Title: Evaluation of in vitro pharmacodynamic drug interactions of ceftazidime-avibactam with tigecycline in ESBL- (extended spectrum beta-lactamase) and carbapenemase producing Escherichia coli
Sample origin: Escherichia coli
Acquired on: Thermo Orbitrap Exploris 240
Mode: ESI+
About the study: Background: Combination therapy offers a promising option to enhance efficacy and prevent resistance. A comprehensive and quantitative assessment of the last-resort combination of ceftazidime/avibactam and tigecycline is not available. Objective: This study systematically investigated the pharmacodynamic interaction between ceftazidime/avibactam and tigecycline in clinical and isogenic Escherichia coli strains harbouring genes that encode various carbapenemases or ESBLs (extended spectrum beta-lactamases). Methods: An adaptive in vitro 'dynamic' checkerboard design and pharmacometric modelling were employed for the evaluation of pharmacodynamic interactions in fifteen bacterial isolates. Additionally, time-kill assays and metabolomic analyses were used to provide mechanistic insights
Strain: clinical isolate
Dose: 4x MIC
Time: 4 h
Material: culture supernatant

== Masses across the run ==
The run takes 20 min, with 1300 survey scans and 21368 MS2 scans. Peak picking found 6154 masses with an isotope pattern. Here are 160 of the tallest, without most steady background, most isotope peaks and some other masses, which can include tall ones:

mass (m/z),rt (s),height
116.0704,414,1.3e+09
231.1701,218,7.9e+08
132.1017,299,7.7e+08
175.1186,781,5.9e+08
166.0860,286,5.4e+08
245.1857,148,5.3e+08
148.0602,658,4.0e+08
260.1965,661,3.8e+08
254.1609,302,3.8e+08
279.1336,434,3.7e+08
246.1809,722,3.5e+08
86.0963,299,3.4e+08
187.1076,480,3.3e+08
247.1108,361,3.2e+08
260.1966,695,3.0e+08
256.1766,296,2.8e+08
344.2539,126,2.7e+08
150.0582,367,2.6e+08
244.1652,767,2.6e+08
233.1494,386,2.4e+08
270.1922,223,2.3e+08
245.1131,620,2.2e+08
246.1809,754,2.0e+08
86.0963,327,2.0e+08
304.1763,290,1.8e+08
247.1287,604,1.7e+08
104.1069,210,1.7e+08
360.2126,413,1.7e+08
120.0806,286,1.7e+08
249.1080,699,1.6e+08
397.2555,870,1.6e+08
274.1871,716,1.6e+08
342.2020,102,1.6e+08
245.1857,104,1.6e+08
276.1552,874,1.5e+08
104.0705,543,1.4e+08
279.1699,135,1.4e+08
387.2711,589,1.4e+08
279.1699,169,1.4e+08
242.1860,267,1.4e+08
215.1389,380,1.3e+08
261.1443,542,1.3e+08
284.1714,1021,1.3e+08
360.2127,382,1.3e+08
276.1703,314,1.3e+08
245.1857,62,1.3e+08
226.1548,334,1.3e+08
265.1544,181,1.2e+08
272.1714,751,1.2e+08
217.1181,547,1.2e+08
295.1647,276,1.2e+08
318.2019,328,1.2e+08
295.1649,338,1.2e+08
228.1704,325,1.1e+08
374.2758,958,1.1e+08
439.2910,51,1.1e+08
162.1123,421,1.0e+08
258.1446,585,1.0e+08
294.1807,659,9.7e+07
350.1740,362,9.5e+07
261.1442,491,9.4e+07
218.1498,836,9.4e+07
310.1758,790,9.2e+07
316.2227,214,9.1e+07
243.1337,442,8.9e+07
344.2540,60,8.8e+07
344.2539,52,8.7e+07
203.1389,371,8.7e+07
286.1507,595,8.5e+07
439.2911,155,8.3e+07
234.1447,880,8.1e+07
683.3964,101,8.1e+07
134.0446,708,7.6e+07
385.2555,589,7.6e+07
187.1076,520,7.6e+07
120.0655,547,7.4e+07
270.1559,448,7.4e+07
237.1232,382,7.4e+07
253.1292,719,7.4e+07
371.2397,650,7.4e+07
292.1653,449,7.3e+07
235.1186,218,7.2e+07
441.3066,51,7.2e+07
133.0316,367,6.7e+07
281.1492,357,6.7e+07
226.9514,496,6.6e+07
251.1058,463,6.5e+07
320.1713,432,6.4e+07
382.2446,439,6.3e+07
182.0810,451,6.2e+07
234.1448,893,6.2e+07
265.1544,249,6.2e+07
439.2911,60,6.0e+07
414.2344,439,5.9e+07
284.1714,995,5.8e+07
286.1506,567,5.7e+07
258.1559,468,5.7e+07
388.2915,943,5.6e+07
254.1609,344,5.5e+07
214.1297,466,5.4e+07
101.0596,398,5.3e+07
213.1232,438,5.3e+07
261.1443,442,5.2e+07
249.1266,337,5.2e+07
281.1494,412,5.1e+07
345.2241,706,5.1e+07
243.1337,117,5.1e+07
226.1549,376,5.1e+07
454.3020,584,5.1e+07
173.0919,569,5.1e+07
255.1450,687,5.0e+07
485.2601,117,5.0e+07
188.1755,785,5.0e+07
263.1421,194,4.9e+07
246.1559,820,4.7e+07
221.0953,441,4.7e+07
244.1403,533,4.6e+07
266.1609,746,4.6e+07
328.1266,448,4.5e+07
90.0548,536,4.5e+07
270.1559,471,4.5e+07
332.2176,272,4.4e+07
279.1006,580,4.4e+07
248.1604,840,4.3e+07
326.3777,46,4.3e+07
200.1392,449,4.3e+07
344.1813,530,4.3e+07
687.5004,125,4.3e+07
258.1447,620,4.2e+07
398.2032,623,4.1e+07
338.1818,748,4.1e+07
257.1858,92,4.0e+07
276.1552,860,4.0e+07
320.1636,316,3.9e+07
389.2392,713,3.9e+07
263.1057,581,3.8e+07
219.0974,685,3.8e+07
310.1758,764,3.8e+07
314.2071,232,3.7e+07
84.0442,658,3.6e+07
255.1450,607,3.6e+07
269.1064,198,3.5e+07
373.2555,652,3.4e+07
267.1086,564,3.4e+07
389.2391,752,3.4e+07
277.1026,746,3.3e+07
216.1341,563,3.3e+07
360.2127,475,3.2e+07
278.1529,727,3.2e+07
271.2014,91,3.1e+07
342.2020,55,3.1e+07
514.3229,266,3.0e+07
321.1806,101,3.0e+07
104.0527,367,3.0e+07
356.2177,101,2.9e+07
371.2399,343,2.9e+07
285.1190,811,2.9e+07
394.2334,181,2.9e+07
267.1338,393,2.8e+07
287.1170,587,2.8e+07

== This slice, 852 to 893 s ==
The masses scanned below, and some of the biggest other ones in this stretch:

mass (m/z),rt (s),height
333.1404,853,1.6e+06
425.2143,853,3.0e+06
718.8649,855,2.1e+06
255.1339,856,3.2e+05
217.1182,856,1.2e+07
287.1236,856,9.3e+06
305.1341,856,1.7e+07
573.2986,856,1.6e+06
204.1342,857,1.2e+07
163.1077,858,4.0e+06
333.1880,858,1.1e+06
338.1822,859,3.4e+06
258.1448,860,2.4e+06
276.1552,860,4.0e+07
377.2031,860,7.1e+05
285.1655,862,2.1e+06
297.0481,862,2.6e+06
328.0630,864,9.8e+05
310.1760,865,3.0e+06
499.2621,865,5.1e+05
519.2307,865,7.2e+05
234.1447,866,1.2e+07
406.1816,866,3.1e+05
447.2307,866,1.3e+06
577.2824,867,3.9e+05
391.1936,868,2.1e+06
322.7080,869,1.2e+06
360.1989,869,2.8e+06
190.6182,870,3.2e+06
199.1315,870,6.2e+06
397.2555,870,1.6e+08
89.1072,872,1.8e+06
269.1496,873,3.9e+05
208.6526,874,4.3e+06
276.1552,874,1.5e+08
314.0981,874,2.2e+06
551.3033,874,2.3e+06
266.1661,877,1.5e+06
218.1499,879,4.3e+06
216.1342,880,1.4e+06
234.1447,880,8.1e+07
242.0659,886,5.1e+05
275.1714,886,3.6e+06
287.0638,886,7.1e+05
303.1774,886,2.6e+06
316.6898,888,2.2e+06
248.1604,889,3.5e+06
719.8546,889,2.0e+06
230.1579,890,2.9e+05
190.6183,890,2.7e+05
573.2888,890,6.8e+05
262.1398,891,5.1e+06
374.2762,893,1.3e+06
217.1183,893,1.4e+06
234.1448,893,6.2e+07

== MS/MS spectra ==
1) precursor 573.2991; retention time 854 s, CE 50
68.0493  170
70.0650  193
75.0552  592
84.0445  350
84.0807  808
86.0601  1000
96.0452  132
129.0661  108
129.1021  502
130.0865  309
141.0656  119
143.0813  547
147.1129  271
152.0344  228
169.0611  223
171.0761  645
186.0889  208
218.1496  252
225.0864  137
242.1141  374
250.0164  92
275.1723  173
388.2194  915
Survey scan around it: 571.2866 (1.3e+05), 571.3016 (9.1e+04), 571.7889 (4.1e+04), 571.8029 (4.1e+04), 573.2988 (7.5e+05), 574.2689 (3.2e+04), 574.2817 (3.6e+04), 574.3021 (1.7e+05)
C23H41N8O9+; most likely C23H40N8O9 as [M+H]+. No structure assigned. (p = 0.98).
Possible structures for C23H40N8O9 [M+H]+ (probability): CC(NC(=O)CNC(=O)C1CC(O)CN1C(=O)C(CCC(N)=O)NC(=O)CN)C(=O)NC(CCCCN)C(=O)O (in silico) (19%); something else (81%)
Peak assignments: 68.0493 C4H6N+; 70.0650 C4H8N+; 75.0552 C2H7N2O+; 84.0445 C4H6NO+; 84.0807 C5H10N+; 86.0601 C4H8NO+; 96.0452 C5H6NO+; 129.0661 C5H9N2O2+; 129.1021 C6H13N2O+; 130.0865 C6H12NO2+; 141.0656 C6H9N2O2+; 143.0813 C6H11N2O2+; 147.1129 C6H15N2O2+; 152.0344 C7H6NO3+; 169.0611 C7H9N2O3+; 171.0761 C7H11N2O3+; 218.1496 C9H20N3O3+; 225.0864 C10H13N2O4+; 275.1723 C12H19N8+; 388.2194 C16H30N5O6+

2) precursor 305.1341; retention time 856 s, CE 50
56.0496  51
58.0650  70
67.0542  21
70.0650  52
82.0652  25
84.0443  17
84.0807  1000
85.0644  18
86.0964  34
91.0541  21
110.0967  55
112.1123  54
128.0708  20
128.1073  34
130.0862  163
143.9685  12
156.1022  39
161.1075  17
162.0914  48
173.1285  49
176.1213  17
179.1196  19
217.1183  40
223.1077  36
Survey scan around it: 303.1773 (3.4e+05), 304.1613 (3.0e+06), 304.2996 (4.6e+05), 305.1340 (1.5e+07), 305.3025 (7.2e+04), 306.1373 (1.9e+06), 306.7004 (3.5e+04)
C12H21N2O7+; most likely C12H20N2O7 as [M+H]+. No structure assigned. (p = 0.87). Class: Carboxylic acids and derivatives.
Possible structures for C12H20N2O7 [M+H]+ (probability): CC(=O)NC(CCCCNC(CC(=O)O)C(=O)O)C(=O)O (24%); something else (76%)
Peak assignments: 56.0496 C3H6N+; 58.0650 C3H8N+; 70.0650 C4H8N+; 84.0807 C5H10N+; 110.0967 C7H12N+; 112.1123 C7H14N+; 130.0862 C6H12NO2+; 162.0914 C10H12NO+; 173.1285 C8H17N2O2+

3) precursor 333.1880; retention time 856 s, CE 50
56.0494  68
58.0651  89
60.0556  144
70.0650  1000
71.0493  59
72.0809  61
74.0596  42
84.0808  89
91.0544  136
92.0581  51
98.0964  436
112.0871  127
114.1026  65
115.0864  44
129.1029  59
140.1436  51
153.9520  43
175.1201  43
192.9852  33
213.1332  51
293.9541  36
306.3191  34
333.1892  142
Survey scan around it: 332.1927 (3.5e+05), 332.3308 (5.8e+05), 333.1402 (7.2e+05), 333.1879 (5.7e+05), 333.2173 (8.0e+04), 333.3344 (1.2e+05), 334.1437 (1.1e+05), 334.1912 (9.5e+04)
C12H25N6O5+; most likely C12H24N6O5 as [M+H]+. No structure assigned. (p = 0.94).
Possible structures for C12H24N6O5 [M+H]+ (probability): Arg-Thr-Gly, CC(O)C(NC(=O)C(N)CCCN=C(N)N)C(=O)NCC(=O)O (33%); something else (67%)
Peak assignments: 56.0494 C3H6N+; 58.0651 C3H8N+; 70.0650 C4H8N+; 71.0493 C4H7O+; 72.0809 C4H10N+; 74.0596 C3H8NO+; 84.0808 C5H10N+; 91.0544 C7H7+; 98.0964 C6H12N+; 112.0871 C5H10N3+; 114.1026 C5H12N3+; 115.0864 C5H11N2O+; 129.1029 C6H13N2O+; 140.1436 C9H18N+; 333.1892 C12H25N6O5+ precursor

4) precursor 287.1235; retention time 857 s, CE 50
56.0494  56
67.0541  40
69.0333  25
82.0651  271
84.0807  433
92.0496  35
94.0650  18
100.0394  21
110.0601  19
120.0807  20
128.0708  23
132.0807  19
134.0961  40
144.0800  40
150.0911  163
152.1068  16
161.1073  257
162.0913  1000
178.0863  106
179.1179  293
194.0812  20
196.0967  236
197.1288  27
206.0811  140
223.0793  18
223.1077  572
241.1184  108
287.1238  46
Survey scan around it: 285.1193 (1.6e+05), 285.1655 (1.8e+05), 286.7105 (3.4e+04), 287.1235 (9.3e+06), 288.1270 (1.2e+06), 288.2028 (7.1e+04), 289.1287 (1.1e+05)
The ion is C12H19N2O6+. (p = 0.99). Class: Carboxylic acids and derivatives.
Possible structures for C12H18N2O6 [M+H]+ (probability): NC(CCCCn1c(CO)cc(O)c1C(=O)O)C(=O)O (in silico) (11%); something else (89%)
Peak assignments: 56.0494 C3H6N+; 82.0651 C5H8N+; 84.0807 C5H10N+; 144.0800 C10H10N+; 150.0911 C9H12NO+; 161.1073 C10H13N2+; 162.0913 C10H12NO+; 178.0863 C10H12NO2+; 179.1179 C10H15N2O+; 196.0967 C10H14NO3+ (C2H5NO3 lost); 206.0811 C11H12NO3+; 223.1077 C11H15N2O3+ (CH2O2 + H2O lost); 241.1184 C11H17N2O4+ (CH2O2 lost); 287.1238 C12H19N2O6+ precursor

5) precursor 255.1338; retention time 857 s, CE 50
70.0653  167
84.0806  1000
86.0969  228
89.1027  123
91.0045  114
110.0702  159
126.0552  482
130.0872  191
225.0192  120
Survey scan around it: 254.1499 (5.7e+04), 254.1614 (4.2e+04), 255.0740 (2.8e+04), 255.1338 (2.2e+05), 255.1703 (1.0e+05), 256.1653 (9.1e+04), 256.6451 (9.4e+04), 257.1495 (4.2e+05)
C12H19N2O4+; most likely C12H18N2O4 as [M+H]+. No structure assigned. (p = 0.78).
Possible structures for C12H18N2O4 [M+H]+ (probability): Pyridosine, Cc1cc(=O)c(O)cn1CCCCC(N)C(=O)O (8%); Furosine, NC(CCCCNCC(=O)c1ccco1)C(=O)O (6%); something else (86%)
Peak assignments: 70.0653 C4H8N+; 84.0806 C5H10N+; 86.0969 C5H12N+; 126.0552 C6H8NO2+

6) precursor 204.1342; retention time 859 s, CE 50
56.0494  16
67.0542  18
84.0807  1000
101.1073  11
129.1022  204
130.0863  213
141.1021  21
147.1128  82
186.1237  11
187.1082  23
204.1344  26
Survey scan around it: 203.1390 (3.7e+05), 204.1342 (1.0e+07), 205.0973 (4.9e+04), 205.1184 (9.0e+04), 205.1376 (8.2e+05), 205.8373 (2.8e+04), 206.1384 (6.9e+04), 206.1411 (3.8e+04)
C8H18N3O3+; most likely C8H17N3O3 as [M+H]+. No structure assigned. (p = 0.99). Class: Carboxylic acids and derivatives.
Possible structures for C8H17N3O3 [M+H]+ (probability): GK dipeptide, NCCCCC(NC(=O)CN)C(=O)O (51%); lysylglycine, NCCCCC(N)C(=O)NCC(=O)O (10%); something else (39%)
Peak assignments: 84.0807 C5H10N+; 129.1022 C6H13N2O+ (C2H5NO2 lost); 130.0863 C6H12NO2+ (C2H6N2O lost); 147.1128 C6H15N2O2+ (C2H3NO lost); 204.1344 C8H18N3O3+ precursor

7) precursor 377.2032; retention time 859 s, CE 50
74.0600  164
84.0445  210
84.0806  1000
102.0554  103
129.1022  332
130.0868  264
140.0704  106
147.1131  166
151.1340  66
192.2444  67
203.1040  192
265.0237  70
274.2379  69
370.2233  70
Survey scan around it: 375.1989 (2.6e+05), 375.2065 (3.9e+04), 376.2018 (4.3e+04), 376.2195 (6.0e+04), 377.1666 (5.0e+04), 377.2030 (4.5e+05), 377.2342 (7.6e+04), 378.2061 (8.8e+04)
C15H29N4O7+; most likely C15H28N4O7 as [M+H]+. No structure assigned. (p = 0.98). Class: Polypeptides.
Peak assignments: 74.0600 C3H8NO+; 84.0445 C4H6NO+; 84.0806 C5H10N+; 102.0554 C4H8NO2+; 129.1022 C6H13N2O+; 130.0868 C6H12NO2+; 140.0704 C7H10NO2+; 147.1131 C6H15N2O2+

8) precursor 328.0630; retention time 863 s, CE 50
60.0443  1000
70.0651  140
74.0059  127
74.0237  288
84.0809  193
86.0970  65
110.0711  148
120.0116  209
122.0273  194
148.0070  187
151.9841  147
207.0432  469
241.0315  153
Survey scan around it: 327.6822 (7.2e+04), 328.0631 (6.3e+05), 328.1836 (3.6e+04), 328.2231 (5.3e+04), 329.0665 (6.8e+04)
C9H18N3O6S2+; most likely C9H17N3O6S2 as [M+H]+. No structure assigned. (p = 1.00).
Possible structures for C9H17N3O6S2 [M+H]+ (probability): NC(CSSCC(NC(=O)C(N)CO)C(=O)O)C(=O)O (in silico) (16%); NC(CSSC(C(=O)C(N)CO)C(N)C(=O)O)C(=O)O (4%); NC(CSSCC(N)C(=O)NC(CO)C(=O)O)C(=O)O (in silico) (3%); something else (77%)
Peak assignments: 60.0443 C2H6NO+; 70.0651 C4H8N+; 74.0059 C2H4NS+; 74.0237 C2H4NO2+; 84.0809 C5H10N+; 86.0970 C5H12N+; 110.0711 C5H8N3+; 120.0116 C3H6NO2S+; 122.0273 C3H8NO2S+; 148.0070 C4H6NO3S+; 151.9841 C3H6NO2S2+; 207.0432 C6H11N2O4S+; 241.0315 C6H13N2O4S2+ (C3H5NO2 lost)

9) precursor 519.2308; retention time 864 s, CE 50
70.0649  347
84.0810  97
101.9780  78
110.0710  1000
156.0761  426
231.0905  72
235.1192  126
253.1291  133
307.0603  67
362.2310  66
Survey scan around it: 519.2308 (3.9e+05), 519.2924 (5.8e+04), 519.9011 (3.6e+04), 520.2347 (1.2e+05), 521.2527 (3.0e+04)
C22H31N8O7+; most likely C22H30N8O7 as [M+H]+. No structure assigned. (p = 0.98). Class: Carboxylic acids and derivatives.
Possible structures for C22H30N8O7 [M+H]+ (probability): NC(Cc1cnc[nH]1)C(=O)NC(CCC(=O)O)C(=O)N1CCCC1C(=O)NC(Cc1cnc[nH]1)C(=O)O (in silico) (8%); NC(CCC(=O)O)C(=O)NC(Cc1cnc[nH]1)C(=O)N1CCCC1C(=O)NC(Cc1cnc[nH]1)C(=O)O (in silico) (5%); NC(CCC(=O)NC(Cc1cnc[nH]1)C(=O)N1CCCC1C(=O)NC(Cc1cnc[nH]1)C(=O)O)C(=O)O (in silico) (3%); something else (84%)
Peak assignments: 70.0649 C4H8N+; 84.0810 C5H10N+; 110.0710 C5H8N3+; 156.0761 C6H10N3O2+; 235.1192 C11H15N4O2+; 253.1291 C11H17N4O3+

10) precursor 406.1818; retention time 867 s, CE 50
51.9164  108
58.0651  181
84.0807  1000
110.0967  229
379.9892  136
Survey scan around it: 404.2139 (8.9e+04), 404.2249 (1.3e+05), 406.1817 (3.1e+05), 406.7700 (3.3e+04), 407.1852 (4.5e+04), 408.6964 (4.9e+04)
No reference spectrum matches. Formula candidates: C16H28N3O9+ 0.86. If right, neutral C16H27N3O9, [M+H]+. Assuming C16H28N3O9+: peaks explained: 110.0967 C7H12N+, 84.0807 C5H10N+, 58.0651 C3H8N+.

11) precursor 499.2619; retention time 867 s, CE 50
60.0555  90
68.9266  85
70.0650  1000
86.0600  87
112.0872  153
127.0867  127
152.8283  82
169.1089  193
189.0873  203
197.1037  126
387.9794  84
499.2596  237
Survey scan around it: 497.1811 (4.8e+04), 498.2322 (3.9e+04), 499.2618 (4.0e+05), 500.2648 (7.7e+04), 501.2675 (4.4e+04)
C20H35N8O7+; most likely C20H34N8O7 as [M+H]+. No structure assigned. (p = 0.96). Class: Polypeptides.
Possible structures for C20H34N8O7 [M+H]+ (probability): N=C(N)NCCCC(N)C(=O)NCC(=O)N1CCCC1C(=O)N1CC(O)CC1C(=O)NCC(=O)O (in silico) (15%); something else (85%)
Peak assignments: 70.0650 C4H8N+; 86.0600 C4H8NO+; 112.0872 C5H10N3+; 127.0867 C6H11N2O+; 169.1089 C7H13N4O+; 197.1037 C8H13N4O2+; 499.2596 C20H35N8O7+ precursor

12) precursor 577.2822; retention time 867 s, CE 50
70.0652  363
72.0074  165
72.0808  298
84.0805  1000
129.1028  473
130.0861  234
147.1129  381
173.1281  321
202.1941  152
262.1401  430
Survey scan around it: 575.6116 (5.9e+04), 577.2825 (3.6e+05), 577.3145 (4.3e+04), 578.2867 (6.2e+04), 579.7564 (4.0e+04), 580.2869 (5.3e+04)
The ion is C23H41N6O11+. (p = 1.00). Class: Carboxylic acids and derivatives.
Peak assignments: 70.0652 C4H8N+; 72.0074 C2H2NO2+; 72.0808 C4H10N+; 84.0805 C5H10N+; 129.1028 C6H13N2O+; 130.0861 C6H12NO2+; 147.1129 C6H15N2O2+; 173.1281 C8H17N2O2+; 262.1401 C10H20N3O5+

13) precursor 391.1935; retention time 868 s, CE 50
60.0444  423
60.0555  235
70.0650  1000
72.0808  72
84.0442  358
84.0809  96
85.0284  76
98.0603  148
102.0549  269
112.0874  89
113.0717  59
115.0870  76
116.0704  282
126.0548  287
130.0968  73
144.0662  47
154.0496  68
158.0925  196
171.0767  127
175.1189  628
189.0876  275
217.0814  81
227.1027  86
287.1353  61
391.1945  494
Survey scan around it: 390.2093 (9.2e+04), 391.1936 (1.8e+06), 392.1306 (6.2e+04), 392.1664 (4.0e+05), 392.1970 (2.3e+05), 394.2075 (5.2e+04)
C14H27N6O7+; most likely C14H26N6O7 as [M+H]+. No structure assigned. (p = 0.99). Class: Polypeptides.
Possible structures for C14H26N6O7 [M+H]+ (probability): Ser-Glu-Arg, NC(N)=NCCCC(NC(=O)C(CCC(=O)O)NC(=O)C(N)CO)C(=O)O (48%); Glu-Ser-Arg, NC(N)=NCCCC(NC(=O)C(CO)NC(=O)C(N)CCC(=O)O)C(=O)O (4%); something else (48%)
Peak assignments: 60.0444 C2H6NO+; 70.0650 C4H8N+; 72.0808 C4H10N+; 84.0442 C4H6NO+; 84.0809 C5H10N+; 85.0284 C4H5O2+; 98.0603 C5H8NO+; 102.0549 C4H8NO2+; 112.0874 C5H10N3+; 113.0717 C5H9N2O+; 115.0870 C5H11N2O+; 116.0704 C5H10NO2+; 126.0548 C6H8NO2+; 130.0968 C5H12N3O+; 144.0662 C6H10NO3+; 154.0496 C7H8NO3+; 158.0925 C6H12N3O2+; 171.0767 C7H11N2O3+; 175.1189 C6H15N4O2+; 217.0814 C8H13N2O5+; 227.1027 C10H15N2O4+; 287.1353 C11H19N4O5+; 391.1945 C14H27N6O7+ precursor

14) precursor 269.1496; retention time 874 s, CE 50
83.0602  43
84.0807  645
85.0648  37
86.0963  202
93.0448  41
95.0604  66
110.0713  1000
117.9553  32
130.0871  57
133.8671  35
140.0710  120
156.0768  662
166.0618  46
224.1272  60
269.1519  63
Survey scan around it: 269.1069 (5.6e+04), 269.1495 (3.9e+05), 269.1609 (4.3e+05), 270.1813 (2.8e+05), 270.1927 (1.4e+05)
Tentative composition C13H21N2O4+. The spectrum may be mixed.

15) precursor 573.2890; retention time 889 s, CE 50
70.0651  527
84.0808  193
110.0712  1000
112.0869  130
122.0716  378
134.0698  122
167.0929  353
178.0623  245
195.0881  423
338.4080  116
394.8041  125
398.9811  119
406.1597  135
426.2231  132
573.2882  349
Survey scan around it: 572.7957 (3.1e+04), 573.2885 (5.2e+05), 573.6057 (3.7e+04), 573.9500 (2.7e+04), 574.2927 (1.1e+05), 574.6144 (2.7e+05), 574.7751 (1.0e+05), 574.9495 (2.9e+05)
C25H37N10O6+; most likely C25H36N10O6 as [M+H]+. No structure assigned. (p = 0.88). Class: Polypeptides.
Possible structures for C25H36N10O6 [M+H]+ (probability): NCC(=O)NC(Cc1cnc[nH]1)C(=O)NC(CCCN=C(N)N)C(=O)NCC(=O)NC(Cc1ccccc1)C(=O)O (15%); N=C(N)NCCCC(NC(=O)CNC(=O)C(Cc1cnc[nH]1)NC(=O)CN)C(=O)NC(Cc1ccccc1)C(=O)O (in silico) (4%); something else (81%)
Peak assignments: 70.0651 C4H8N+; 84.0808 C5H10N+; 110.0712 C5H8N3+; 112.0869 C5H10N3+; 122.0716 C6H8N3+; 167.0929 C7H11N4O+; 178.0623 C10H10O3+•; 195.0881 C8H11N4O2+; 406.1597 C17H22N6O6+•; 573.2882 C25H37N10O6+ precursor

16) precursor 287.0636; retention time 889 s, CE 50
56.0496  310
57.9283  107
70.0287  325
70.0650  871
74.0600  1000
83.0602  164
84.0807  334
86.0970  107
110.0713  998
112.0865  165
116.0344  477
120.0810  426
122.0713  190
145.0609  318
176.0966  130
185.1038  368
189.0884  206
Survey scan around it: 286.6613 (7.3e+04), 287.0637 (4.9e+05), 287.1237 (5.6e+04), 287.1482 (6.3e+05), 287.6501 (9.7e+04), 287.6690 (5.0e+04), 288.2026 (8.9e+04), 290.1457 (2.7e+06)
C7H16N2O8P+; most likely C7H15N2O8P as [M+H]+. No structure assigned. A better scan would help confirm this. (p = 0.79) The spectrum may be mixed.
Possible structures for C7H15N2O8P [M+H]+ (probability): CC(O)C(N)C(=O)NC(COP(=O)(O)O)C(=O)O (in silico) (12%); something else (88%)
Peak assignments: 56.0496 C3H6N+; 70.0287 C3H4NO+; 70.0650 C4H8N+; 74.0600 C3H8NO+; 83.0602 C4H7N2+; 84.0807 C5H10N+; 86.0970 C5H12N+; 116.0344 C4H6NO3+; 145.0609 C5H9N2O3+

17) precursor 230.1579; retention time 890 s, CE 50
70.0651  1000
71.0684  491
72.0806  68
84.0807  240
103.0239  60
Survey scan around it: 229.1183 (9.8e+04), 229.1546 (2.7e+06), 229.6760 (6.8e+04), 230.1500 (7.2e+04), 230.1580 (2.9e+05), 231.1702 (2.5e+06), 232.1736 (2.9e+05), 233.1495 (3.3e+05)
The ion is C11H21N2O3+. The selected precursor is its M+1 isotope peak. (p = 0.93)

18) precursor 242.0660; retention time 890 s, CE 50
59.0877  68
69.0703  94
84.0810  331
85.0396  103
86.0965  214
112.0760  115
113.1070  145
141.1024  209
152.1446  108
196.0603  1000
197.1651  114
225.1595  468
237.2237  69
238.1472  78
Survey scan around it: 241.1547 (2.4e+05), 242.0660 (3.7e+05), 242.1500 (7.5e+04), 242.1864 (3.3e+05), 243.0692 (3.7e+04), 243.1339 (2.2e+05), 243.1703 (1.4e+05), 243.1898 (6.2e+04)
C10H12NO6+; most likely C10H11NO6 as [M+H]+. No structure assigned. The spectrum may be mixed.

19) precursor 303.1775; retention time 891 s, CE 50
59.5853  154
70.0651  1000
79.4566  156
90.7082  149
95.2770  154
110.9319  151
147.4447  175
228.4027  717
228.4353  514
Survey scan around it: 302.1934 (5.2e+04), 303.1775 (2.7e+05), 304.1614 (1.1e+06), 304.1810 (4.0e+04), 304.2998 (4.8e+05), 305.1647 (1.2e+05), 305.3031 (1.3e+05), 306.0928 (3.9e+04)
The ion is C11H23N6O4+. A better scan would help confirm this. Much of the strong signal is not assigned to this ion.

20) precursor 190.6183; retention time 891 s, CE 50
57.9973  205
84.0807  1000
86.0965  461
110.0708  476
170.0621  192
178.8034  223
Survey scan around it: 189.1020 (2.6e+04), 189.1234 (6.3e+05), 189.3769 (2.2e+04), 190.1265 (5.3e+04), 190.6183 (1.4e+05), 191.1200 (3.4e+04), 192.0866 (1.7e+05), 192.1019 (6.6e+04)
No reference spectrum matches. Formula: undetermined.

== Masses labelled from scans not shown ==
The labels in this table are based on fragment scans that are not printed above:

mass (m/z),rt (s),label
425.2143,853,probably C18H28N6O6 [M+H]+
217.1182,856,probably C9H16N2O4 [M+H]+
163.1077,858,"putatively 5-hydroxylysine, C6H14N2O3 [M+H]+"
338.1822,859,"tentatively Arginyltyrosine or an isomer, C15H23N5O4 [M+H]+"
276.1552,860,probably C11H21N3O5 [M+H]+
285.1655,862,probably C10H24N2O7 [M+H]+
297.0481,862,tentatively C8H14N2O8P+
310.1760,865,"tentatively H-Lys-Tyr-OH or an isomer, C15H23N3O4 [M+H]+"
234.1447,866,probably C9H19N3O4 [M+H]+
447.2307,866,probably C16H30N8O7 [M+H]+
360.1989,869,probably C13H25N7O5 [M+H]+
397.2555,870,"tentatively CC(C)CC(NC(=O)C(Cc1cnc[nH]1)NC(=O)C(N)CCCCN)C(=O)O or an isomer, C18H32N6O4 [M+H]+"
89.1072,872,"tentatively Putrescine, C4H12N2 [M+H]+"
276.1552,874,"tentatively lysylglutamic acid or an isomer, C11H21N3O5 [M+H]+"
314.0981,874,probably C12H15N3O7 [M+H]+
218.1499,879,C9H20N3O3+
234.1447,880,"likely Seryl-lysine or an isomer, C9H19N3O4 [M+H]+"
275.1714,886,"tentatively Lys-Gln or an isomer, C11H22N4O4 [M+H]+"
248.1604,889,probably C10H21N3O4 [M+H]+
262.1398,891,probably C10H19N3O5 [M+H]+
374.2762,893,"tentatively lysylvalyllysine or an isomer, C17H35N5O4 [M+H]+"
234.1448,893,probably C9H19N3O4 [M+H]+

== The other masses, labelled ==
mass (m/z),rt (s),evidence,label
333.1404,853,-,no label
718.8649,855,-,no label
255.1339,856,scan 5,probably C12H18N2O4 [M+H]+
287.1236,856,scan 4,C12H19N2O6+
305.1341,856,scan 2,probably C12H20N2O7 [M+H]+
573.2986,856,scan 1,probably C23H40N8O9 [M+H]+
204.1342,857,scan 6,probably C8H17N3O3 [M+H]+
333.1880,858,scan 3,probably C12H24N6O5 [M+H]+
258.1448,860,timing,probably [M+H-H2O]+ of the molecule that gives 276.1552 (C11H21N3O5)
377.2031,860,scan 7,probably C15H28N4O7 [M+H]+
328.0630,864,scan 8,probably C9H17N3O6S2 [M+H]+
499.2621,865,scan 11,probably C20H34N8O7 [M+H]+
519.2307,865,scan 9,probably C22H30N8O7 [M+H]+
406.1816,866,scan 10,no label
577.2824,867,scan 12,C23H41N6O11+
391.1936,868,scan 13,probably C14H26N6O7 [M+H]+
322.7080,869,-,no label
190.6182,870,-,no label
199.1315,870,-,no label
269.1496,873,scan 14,tentatively C13H21N2O4+ (the spectrum may be mixed)
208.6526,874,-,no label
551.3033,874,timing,probably [2M+H]+ of the molecule that gives 276.1552 (tentatively lysylglutamic acid or an isomer)
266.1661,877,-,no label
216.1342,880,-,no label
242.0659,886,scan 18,probably C10H11NO6 [M+H]+ (the spectrum may be mixed)
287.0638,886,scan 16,probably C7H15N2O8P [M+H]+ (the spectrum may be mixed)
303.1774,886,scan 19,probably C11H23N6O4+ (the spectrum may be mixed)
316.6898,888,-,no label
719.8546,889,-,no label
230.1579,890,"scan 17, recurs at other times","perhaps an isotope peak of C11H21N2O3+ (perhaps background, or a peak's tail)"
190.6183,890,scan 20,no label
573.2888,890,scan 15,probably C25H36N10O6 [M+H]+
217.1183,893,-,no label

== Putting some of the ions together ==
- At 860 s, 2 masses probably come from one molecule, C11H21N3O5: 276.1552 [M+H]+ and 258.1448 [M+H-H2O]+.
- At 874 s, 2 masses probably come from one molecule, tentatively lysylglutamic acid or an isomer (C11H21N3O5): 276.1552 [M+H]+ and 551.3033 [2M+H]+.